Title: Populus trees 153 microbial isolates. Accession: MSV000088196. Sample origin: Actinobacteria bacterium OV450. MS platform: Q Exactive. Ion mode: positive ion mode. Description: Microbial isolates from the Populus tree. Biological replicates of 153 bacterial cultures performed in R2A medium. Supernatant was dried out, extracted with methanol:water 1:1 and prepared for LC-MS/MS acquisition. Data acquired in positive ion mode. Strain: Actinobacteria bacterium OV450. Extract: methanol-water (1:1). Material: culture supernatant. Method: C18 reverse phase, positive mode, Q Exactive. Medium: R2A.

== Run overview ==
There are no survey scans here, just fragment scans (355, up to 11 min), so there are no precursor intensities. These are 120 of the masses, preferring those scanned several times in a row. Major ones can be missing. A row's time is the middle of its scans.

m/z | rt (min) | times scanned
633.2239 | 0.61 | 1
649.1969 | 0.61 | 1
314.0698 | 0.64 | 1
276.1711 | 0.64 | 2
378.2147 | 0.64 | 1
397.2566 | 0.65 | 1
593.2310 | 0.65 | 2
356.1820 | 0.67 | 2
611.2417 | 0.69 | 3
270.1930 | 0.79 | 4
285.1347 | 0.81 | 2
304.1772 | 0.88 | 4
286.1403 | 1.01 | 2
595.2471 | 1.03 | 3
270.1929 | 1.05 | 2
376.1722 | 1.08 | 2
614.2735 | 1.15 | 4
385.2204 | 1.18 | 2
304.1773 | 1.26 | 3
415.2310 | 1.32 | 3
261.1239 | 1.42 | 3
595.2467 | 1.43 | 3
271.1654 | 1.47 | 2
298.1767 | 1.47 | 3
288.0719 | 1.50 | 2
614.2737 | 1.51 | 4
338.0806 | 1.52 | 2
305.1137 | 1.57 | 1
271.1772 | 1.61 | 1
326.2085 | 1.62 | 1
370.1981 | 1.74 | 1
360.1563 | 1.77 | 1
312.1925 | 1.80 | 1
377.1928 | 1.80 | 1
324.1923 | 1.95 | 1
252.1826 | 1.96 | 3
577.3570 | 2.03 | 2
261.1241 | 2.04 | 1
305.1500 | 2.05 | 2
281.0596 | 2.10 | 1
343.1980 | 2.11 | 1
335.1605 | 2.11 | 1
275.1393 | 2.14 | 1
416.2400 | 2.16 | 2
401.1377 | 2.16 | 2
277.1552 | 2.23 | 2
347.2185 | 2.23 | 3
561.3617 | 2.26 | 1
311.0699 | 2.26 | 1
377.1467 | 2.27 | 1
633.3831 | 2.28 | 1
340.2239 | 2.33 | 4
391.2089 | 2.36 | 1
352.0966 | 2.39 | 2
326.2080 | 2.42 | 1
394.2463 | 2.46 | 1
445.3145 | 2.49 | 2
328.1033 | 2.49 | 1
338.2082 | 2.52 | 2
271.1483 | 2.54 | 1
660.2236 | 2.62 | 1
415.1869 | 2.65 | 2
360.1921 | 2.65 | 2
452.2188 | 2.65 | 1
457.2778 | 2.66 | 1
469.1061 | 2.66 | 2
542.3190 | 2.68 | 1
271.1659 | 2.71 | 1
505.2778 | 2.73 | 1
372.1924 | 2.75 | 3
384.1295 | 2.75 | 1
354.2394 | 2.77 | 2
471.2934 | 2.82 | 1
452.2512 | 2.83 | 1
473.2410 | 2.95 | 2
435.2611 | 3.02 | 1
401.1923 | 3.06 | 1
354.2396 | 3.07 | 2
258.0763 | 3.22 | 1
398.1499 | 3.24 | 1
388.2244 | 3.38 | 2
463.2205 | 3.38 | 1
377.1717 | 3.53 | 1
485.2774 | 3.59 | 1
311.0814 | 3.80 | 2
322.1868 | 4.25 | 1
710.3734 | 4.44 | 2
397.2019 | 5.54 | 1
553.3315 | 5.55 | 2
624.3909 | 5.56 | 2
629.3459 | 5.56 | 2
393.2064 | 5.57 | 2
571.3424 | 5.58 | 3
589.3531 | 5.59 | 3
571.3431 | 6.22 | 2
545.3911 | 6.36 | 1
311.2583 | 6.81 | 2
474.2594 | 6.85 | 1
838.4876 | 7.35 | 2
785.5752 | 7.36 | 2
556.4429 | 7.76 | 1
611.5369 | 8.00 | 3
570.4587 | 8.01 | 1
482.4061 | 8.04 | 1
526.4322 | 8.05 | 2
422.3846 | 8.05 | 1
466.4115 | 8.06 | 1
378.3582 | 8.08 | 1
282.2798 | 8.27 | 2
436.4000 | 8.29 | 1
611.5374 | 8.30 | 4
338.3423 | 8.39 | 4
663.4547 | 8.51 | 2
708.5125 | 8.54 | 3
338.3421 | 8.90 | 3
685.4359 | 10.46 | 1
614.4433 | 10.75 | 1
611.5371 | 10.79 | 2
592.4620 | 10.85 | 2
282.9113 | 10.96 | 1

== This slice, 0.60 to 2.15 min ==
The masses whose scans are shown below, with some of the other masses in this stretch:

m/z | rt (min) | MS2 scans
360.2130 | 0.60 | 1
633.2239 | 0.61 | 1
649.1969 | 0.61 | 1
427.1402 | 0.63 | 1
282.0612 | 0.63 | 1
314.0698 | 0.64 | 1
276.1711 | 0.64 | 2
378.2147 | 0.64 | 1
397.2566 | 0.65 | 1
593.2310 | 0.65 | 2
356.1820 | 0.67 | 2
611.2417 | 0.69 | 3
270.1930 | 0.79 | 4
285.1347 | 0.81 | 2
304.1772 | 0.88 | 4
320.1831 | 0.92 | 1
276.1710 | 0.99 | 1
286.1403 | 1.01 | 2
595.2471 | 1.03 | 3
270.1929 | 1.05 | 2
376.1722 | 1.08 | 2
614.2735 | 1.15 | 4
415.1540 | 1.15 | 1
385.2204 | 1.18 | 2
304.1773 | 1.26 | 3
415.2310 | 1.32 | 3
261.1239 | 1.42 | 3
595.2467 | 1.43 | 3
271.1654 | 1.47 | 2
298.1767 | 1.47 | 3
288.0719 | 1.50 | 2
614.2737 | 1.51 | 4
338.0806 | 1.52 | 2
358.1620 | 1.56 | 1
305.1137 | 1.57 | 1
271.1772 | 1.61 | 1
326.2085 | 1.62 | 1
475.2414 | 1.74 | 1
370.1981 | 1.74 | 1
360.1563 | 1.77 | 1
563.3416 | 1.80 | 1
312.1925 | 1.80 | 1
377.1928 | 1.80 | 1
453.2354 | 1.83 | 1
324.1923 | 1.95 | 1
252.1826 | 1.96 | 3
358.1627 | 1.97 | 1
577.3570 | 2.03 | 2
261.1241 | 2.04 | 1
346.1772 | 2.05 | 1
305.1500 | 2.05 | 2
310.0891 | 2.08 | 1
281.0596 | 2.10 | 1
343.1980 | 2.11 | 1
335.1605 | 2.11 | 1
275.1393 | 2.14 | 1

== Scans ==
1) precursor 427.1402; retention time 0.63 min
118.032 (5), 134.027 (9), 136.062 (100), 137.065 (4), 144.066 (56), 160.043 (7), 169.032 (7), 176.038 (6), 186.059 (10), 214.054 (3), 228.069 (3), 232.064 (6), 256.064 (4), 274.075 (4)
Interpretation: Likely formula C16H22N6O6S ([M+H]+, ion C16H23N6O6S+). Class: 5'-deoxyribonucleosides.
Peaks:
118.032: C4H8NOS+
134.027: C4H8NO2S+
136.062: C5H6N5+
144.066: C6H10NO3+
160.043: C6H10NO2S+
169.032: C8H9O2S+
176.038: C6H10NO3S+
186.059: C8H12NO2S+
232.064: C9H14NO4S+
256.064: C11H14NO4S+
Possible structures for C16H22N6O6S [M+H]+ (probability):
21% CC(=O)NC(CCSCC1OC(n2cnc3c(N)ncnc32)C(O)C1O)C(=O)O (in silico)
79% none of these

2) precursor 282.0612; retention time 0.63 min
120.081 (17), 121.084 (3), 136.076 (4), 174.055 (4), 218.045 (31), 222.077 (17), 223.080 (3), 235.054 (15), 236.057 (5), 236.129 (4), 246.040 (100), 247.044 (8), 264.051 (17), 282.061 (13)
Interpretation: Likely formula C12H11NO7 ([M+H]+, ion C12H12NO7+).
Peaks:
120.081: C8H10N+
136.076: C8H10NO+
218.045: C11H8NO4+ loss of CH2O2 + H2O
246.040: C12H8NO5+ loss of 2 H2O
264.051: C12H10NO6+ loss of H2O
282.061: C12H12NO7+ precursor

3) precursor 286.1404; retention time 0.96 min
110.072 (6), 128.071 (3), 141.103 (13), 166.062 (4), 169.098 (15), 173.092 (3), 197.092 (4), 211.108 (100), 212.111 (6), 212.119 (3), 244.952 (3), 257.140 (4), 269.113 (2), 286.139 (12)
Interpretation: Likely formula C12H19N3O5 ([M+H]+, ion C12H20N3O5+).
Peaks:
110.072: C5H8N3+
141.103: C7H13N2O+
169.098: C8H13N2O2+
211.108: C10H15N2O3+ loss of C2H5NO2
286.139: C12H20N3O5+ precursor

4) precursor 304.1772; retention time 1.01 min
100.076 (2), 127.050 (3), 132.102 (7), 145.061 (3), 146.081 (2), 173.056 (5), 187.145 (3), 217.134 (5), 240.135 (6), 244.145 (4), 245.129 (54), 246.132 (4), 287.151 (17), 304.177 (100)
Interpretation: Tentatively N=C(N)NCCCC1NC(=O)C(Cc2ccccc2)NC1=O or a related isomer (C15H21N5O2, [M+H]+).
Peaks:
127.050: C5H7N2O2+
132.102: C6H14NO2+
187.145: C9H19N2O2+
217.134: C13H17N2O+ loss of C2H5N3O
244.145: C14H18N3O+ loss of CH4N2O
245.129: C14H17N2O2+ loss of CH5N3
287.151: C15H19N4O2+ loss of NH3
304.177: C15H22N5O2+ precursor

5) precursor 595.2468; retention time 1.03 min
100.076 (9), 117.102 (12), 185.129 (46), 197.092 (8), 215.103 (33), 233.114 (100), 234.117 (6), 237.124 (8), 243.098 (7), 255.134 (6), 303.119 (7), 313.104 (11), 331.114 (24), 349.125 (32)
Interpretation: By mass alone: 117.102 C5H13N2O+, 100.076 C5H10NO+. Formula candidates: C23H39N4O14+, score 0.43.

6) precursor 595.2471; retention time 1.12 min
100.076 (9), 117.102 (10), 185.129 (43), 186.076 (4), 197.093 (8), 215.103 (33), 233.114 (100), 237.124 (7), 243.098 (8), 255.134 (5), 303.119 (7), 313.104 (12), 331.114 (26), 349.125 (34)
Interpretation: By mass alone: 117.102 C5H13N2O+, 100.076 C5H10NO+. Formula candidates: C23H39N4O14+, score 0.39.

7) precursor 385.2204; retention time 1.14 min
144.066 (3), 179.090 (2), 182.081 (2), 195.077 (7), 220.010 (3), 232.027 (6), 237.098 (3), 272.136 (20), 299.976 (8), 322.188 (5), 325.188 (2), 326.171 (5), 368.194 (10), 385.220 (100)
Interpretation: Losses from the precursor: NH3 to 368.194. By mass alone: 144.066 C6H10NO3+.

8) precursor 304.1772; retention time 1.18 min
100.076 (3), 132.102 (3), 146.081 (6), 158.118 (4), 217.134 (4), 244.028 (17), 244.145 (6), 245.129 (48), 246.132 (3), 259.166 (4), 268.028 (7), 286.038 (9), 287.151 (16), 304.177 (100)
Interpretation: Likely N=C(N)NCCCC1NC(=O)C(Cc2ccccc2)NC1=O or a close isomer (C15H21N5O2, [M+H]+). Class: Carboxylic acids and derivatives. This scan alone may not settle the call.
Peaks:
100.076: C5H10NO+
132.102: C6H14NO2+
158.118: C8H16NO2+
217.134: C13H17N2O+ loss of C2H5N3O
244.145: C14H18N3O+ loss of CH4N2O
245.129: C14H17N2O2+ loss of CH5N3
287.151: C15H19N4O2+ loss of NH3
304.177: C15H22N5O2+ precursor

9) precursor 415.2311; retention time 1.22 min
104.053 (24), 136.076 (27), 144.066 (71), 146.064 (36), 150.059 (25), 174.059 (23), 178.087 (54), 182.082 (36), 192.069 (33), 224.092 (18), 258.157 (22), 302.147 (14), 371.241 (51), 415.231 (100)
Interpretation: Losses from the precursor: CO2 to 371.241. By mass alone: 144.066 C6H10NO3+, 136.076 C8H10NO+. Often a marker: 136.076 (tyrosine immonium); isomers are possible.

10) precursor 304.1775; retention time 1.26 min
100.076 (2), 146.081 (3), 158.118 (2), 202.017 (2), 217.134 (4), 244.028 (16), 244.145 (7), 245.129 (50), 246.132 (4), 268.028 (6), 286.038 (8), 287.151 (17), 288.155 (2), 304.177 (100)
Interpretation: Tentatively N=C(N)NCCCC1NC(=O)C(Cc2ccccc2)NC1=O or a related isomer (C15H21N5O2, [M+H]+). This scan alone may not settle the call.
Peaks:
217.134: C13H17N2O+ loss of C2H5N3O
244.145: C14H18N3O+ loss of CH4N2O
245.129: C14H17N2O2+ loss of CH5N3
287.151: C15H19N4O2+ loss of NH3
304.177: C15H22N5O2+ precursor

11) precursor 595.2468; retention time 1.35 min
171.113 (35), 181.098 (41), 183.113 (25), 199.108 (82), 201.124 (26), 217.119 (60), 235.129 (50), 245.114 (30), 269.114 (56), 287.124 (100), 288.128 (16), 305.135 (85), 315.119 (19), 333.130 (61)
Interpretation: By mass alone: 171.113 C8H15N2O2+. Formula candidates: C23H39N4O14+, score 0.28.

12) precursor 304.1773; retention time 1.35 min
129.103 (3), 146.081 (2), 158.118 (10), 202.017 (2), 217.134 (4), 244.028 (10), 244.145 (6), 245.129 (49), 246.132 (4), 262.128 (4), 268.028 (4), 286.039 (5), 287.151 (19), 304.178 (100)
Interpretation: Tentatively N=C(N)NCCCC1NC(=O)C(Cc2ccccc2)NC1=O or a related isomer (C15H21N5O2, [M+H]+).
Peaks:
129.103: C6H13N2O+
158.118: C8H16NO2+
217.134: C13H17N2O+ loss of C2H5N3O
244.145: C14H18N3O+ loss of CH4N2O
245.129: C14H17N2O2+ loss of CH5N3
287.151: C15H19N4O2+ loss of NH3
304.178: C15H22N5O2+ precursor

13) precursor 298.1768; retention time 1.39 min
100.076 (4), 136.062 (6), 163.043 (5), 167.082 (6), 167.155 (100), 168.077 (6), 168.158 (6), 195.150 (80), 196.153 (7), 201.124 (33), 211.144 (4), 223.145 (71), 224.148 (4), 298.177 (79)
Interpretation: Best ion formula, uncertain: C14H24N3O4+.
Peaks:
167.082: C8H11N2O2+
167.155: C10H19N2+
168.077: C7H10N3O2+
195.150: C11H19N2O+
201.124: C9H17N2O3+ loss of C5H7NO
223.145: C12H19N2O2+ loss of C2H5NO2
298.177: C14H24N3O4+ precursor

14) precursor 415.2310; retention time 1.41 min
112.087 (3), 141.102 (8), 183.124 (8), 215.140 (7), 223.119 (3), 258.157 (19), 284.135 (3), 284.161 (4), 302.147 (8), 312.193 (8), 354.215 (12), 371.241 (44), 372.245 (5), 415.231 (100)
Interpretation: Losses from the precursor: CO2 to 371.241. By mass alone: 141.102 C7H13N2O+, 112.087 C5H10N3+. Formula candidates: C17H31N6O6+, score 0.32.

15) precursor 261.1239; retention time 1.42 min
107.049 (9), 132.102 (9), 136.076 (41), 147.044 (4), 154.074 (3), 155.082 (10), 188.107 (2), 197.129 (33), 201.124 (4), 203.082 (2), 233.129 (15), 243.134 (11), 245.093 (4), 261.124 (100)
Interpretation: Tentatively cyclo(tyrosyl-prolyl), O=C1NC(Cc2ccc(O)cc2)C(=O)N2CCCC12 or a related isomer (C14H16N2O3, [M+H]+).
Peaks:
107.049: C7H7O+
136.076: C8H10NO+
147.044: C9H7O2+
155.082: C7H11N2O2+
188.107: C12H14NO+ loss of C2H3NO2
203.082: C11H11N2O2+ loss of C3H6O
233.129: C13H17N2O2+ loss of CO
245.093: C13H13N2O3+ loss of CH4
261.124: C14H17N2O3+ precursor

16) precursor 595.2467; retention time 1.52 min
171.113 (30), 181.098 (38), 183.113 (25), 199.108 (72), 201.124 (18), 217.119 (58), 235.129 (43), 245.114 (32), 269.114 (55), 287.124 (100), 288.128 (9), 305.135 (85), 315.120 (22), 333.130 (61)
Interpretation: By mass alone: 171.113 C8H15N2O2+. Formula candidates: C23H39N4O14+, score 0.45.

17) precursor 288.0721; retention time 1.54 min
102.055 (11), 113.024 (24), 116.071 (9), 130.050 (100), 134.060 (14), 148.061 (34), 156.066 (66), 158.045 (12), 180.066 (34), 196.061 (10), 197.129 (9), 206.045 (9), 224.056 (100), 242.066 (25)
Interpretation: Likely formula C11H13NO8 ([M+H]+, ion C11H14NO8+).
Peaks:
102.055: C4H8NO2+
113.024: C5H5O3+
116.071: C5H10NO2+
130.050: C5H8NO3+
134.060: C8H8NO+
148.061: C5H10NO4+
156.066: C7H10NO3+
158.045: C6H8NO4+
180.066: C9H10NO3+
196.061: C9H10NO4+ loss of C2H4O4
206.045: C10H8NO4+
224.056: C10H10NO5+ loss of CH2O2 + H2O
242.066: C10H12NO6+ loss of CH2O2

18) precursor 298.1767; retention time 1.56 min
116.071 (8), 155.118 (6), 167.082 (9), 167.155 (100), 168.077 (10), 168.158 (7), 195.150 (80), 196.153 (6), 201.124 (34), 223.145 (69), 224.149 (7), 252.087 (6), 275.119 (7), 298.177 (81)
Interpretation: Best ion formula, uncertain: C14H24N3O4+.
Peaks:
116.071: C5H10NO2+
155.118: C8H15N2O+
167.082: C8H11N2O2+
167.155: C10H19N2+
168.077: C7H10N3O2+
195.150: C11H19N2O+
201.124: C9H17N2O3+ loss of C5H7NO
223.145: C12H19N2O2+ loss of C2H5NO2
298.177: C14H24N3O4+ precursor

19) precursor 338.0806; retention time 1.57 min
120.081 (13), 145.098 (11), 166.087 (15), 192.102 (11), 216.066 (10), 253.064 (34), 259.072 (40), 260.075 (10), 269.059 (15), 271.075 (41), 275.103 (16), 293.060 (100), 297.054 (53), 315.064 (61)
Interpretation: Losses from the precursor: CH3NO to 293.060. By mass alone: 166.087 C9H12NO2+, 120.081 C8H10N+.

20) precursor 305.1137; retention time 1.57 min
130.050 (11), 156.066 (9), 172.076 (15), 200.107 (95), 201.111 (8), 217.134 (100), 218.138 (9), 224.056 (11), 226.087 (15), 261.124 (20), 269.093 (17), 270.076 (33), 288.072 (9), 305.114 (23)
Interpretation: The ion is C15H17N2O5+.
Peaks:
130.050: C5H8NO3+
156.066: C7H10NO3+
172.076: C11H10NO+
200.107: C13H14NO+
217.134: C13H17N2O+ loss of C2O4
224.056: C10H10NO5+ loss of C5H7N
226.087: C14H12NO2+ loss of CH5NO3
261.124: C14H17N2O3+ loss of CO2
269.093: C15H13N2O3+ loss of 2 H2O
270.076: C15H12NO4+ loss of H2O + NH3
305.114: C15H17N2O5+ precursor

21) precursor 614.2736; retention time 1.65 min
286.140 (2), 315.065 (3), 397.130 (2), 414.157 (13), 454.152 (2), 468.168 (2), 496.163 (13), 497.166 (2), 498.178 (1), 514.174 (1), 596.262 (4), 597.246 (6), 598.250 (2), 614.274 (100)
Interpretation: Losses from the precursor: NH3 to 597.246, H2O to 596.262.

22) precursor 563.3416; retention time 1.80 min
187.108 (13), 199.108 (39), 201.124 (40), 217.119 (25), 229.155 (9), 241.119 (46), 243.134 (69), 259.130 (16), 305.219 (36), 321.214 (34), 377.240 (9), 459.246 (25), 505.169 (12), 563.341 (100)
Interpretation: Likely formula C24H46N6O9 ([M+H]+, ion C24H47N6O9+).
Peaks:
187.108: C8H15N2O3+
199.108: C9H15N2O3+
201.124: C9H17N2O3+
229.155: C11H21N2O3+
241.119: C11H17N2O4+
243.134: C11H19N2O4+
305.219: C13H29N4O4+
321.214: C13H29N4O5+
377.240: C16H33N4O6+
459.246: C20H35N4O8+
563.341: C24H47N6O9+ precursor

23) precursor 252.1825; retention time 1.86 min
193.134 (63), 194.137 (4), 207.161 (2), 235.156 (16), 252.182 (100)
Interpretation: Likely formula C12H21N5O ([M+H]+, ion C12H22N5O+).
Peaks:
193.134: C11H17N2O+ loss of CH5N3
235.156: C12H19N4O+ loss of NH3
252.182: C12H22N5O+ precursor
Possible structures for C12H21N5O [M+H]+ (probability):
21% Arglecin, CC(C)Cc1ncc(CCCNC(=N)N)[nH]c1=O
8% CC(C)C1C(=O)C(CCCNC(=N)N)=NC=C1N
3% C=C1NC(CCCN=C(N)N)C(=O)N2CCCC12 (in silico)
68% none of these

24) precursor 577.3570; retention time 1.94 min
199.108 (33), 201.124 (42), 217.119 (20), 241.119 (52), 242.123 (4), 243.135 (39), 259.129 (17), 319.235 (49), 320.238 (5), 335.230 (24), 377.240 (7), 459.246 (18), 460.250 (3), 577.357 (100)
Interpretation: Likely formula C25H48N6O9 ([M+H]+, ion C25H49N6O9+).
Peaks:
199.108: C9H15N2O3+
201.124: C9H17N2O3+
241.119: C11H17N2O4+
319.235: C14H31N4O4+
335.230: C14H31N4O5+
377.240: C16H33N4O6+
459.246: C20H35N4O8+
577.357: C25H49N6O9+ precursor

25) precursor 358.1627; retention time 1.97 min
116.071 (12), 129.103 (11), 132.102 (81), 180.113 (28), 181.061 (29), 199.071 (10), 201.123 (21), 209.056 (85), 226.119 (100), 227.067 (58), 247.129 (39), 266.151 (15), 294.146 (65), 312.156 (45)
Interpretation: Likely formula C15H23N3O7 ([M+H]+, ion C15H24N3O7+).
Peaks:
116.071: C5H10NO2+
129.103: C6H13N2O+
132.102: C6H14NO2+
180.113: C9H14N3O+
181.061: C8H9N2O3+
199.071: C8H11N2O4+
201.123: C9H17N2O3+
209.056: C9H9N2O4+
226.119: C10H16N3O3+
227.067: C9H11N2O5+
247.129: C10H19N2O5+
266.151: C13H20N3O3+ loss of C2H4O4
294.146: C14H20N3O4+ loss of CH2O2 + H2O
312.156: C14H22N3O5+ loss of CH2O2

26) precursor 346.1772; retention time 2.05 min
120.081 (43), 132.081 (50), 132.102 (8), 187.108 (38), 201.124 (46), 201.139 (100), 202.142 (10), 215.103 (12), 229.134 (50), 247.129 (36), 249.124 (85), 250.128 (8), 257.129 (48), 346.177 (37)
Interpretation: Formula candidates: C18H24N3O4+, score 0.54. Top candidate: [M+H]+ of C18H23N3O4. If C18H24N3O4+: peaks explained: 257.129 C15H17N2O2+, 249.124 C13H17N2O3+, 229.134 C14H17N2O+, 215.103 C9H15N2O4+, 201.139 C13H17N2+, 201.124 C9H17N2O3+, 187.108 C8H15N2O3+, 132.102 C6H14NO2+, 132.081 C9H10N+, 120.081 C8H10N+.

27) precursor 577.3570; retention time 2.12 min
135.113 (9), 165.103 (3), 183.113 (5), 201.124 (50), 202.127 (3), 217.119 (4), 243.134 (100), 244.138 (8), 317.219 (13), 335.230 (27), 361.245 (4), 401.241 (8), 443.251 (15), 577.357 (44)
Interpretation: Tentatively CC(=O)N(O)CCCCCNC(=O)CCC(=O)N(O)CCCCCNC(=O)CCC(=O)NCCCCCN(O)O or a related isomer (C25H48N6O9, [M+H]+).
Peaks:
135.113: C5H15N2O2+
183.113: C9H15N2O2+
201.124: C9H17N2O3+
243.134: C11H19N2O4+
317.219: C14H29N4O4+
335.230: C14H31N4O5+
361.245: C16H33N4O5+
401.241: C18H33N4O6+
443.251: C20H35N4O7+
577.357: C25H49N6O9+ precursor
Possible structures for C25H48N6O9 [M+H]+ (probability):
7% CC(=O)N(O)CCCCCNC(=O)CCC(=O)N(O)CCCCCNC(=O)CCC(=O)N(O)CCCC(O)CN (in silico)
7% CC(=O)N(O)CCCCCNC(=O)CCC(=O)N(O)CCCCCNC(=O)CCC(=O)NCCCCCN(O)O
3% CC(=O)N(O)CCCCCNC(=O)CCC(=O)N(O)CCCCCNC(=O)C(O)CC(=O)N(O)CCCCCN (in silico)
83% none of these

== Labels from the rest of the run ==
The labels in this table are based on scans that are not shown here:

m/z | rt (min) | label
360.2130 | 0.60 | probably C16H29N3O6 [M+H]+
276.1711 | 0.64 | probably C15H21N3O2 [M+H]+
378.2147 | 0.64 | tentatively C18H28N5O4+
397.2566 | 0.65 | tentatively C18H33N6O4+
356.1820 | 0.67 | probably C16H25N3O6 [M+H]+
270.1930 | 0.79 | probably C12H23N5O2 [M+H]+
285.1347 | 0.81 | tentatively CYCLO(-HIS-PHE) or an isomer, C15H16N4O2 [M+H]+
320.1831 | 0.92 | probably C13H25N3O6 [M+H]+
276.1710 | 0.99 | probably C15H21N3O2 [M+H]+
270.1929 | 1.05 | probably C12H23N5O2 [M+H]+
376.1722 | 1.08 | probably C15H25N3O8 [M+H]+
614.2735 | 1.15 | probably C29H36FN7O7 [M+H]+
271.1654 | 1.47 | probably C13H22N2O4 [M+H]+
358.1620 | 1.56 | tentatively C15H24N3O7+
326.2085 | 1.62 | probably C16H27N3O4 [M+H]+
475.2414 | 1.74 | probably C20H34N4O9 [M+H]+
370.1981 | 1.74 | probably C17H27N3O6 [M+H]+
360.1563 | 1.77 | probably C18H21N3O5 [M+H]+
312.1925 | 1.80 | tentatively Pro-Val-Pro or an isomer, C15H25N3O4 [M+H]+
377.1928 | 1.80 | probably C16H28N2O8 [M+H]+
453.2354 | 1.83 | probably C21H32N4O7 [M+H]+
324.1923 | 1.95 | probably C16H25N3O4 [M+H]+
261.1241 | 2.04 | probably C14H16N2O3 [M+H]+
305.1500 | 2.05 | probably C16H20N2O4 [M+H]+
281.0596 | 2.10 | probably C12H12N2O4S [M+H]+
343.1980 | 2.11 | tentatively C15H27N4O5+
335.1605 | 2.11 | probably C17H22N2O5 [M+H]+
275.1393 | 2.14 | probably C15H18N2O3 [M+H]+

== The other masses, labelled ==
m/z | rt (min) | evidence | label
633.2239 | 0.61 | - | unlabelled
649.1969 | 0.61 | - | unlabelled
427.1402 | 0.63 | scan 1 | probably C16H22N6O6S [M+H]+
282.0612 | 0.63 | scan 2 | probably C12H11NO7 [M+H]+
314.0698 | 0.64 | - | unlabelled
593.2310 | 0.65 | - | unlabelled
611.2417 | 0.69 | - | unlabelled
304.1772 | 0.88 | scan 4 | tentatively N=C(N)NCCCC1NC(=O)C(Cc2ccccc2)NC1=O or an isomer, C15H21N5O2 [M+H]+
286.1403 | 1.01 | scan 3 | probably C12H19N3O5 [M+H]+
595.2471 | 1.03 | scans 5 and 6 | unlabelled
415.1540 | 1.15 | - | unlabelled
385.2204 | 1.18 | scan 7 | unlabelled
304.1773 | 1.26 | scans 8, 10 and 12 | likely N=C(N)NCCCC1NC(=O)C(Cc2ccccc2)NC1=O or an isomer, C15H21N5O2 [M+H]+
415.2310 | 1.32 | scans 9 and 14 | unlabelled
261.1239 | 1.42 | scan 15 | tentatively cyclo(tyrosyl-prolyl) or an isomer, C14H16N2O3 [M+H]+
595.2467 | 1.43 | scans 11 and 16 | unlabelled
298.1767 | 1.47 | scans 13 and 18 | tentatively C14H24N3O4+
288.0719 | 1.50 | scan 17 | probably C11H13NO8 [M+H]+
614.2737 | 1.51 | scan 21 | unlabelled
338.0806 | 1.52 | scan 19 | unlabelled
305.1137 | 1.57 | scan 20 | C15H17N2O5+
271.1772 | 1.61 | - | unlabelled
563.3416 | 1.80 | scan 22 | probably C24H46N6O9 [M+H]+
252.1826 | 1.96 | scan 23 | probably C12H21N5O [M+H]+
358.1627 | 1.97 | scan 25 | probably C15H23N3O7 [M+H]+
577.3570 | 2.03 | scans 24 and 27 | tentatively CC(=O)N(O)CCCCCNC(=O)CCC(=O)N(O)CCCCCNC(=O)CCC(=O)NCCCCCN(O)O or an isomer, C25H48N6O9 [M+H]+
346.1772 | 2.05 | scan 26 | unlabelled
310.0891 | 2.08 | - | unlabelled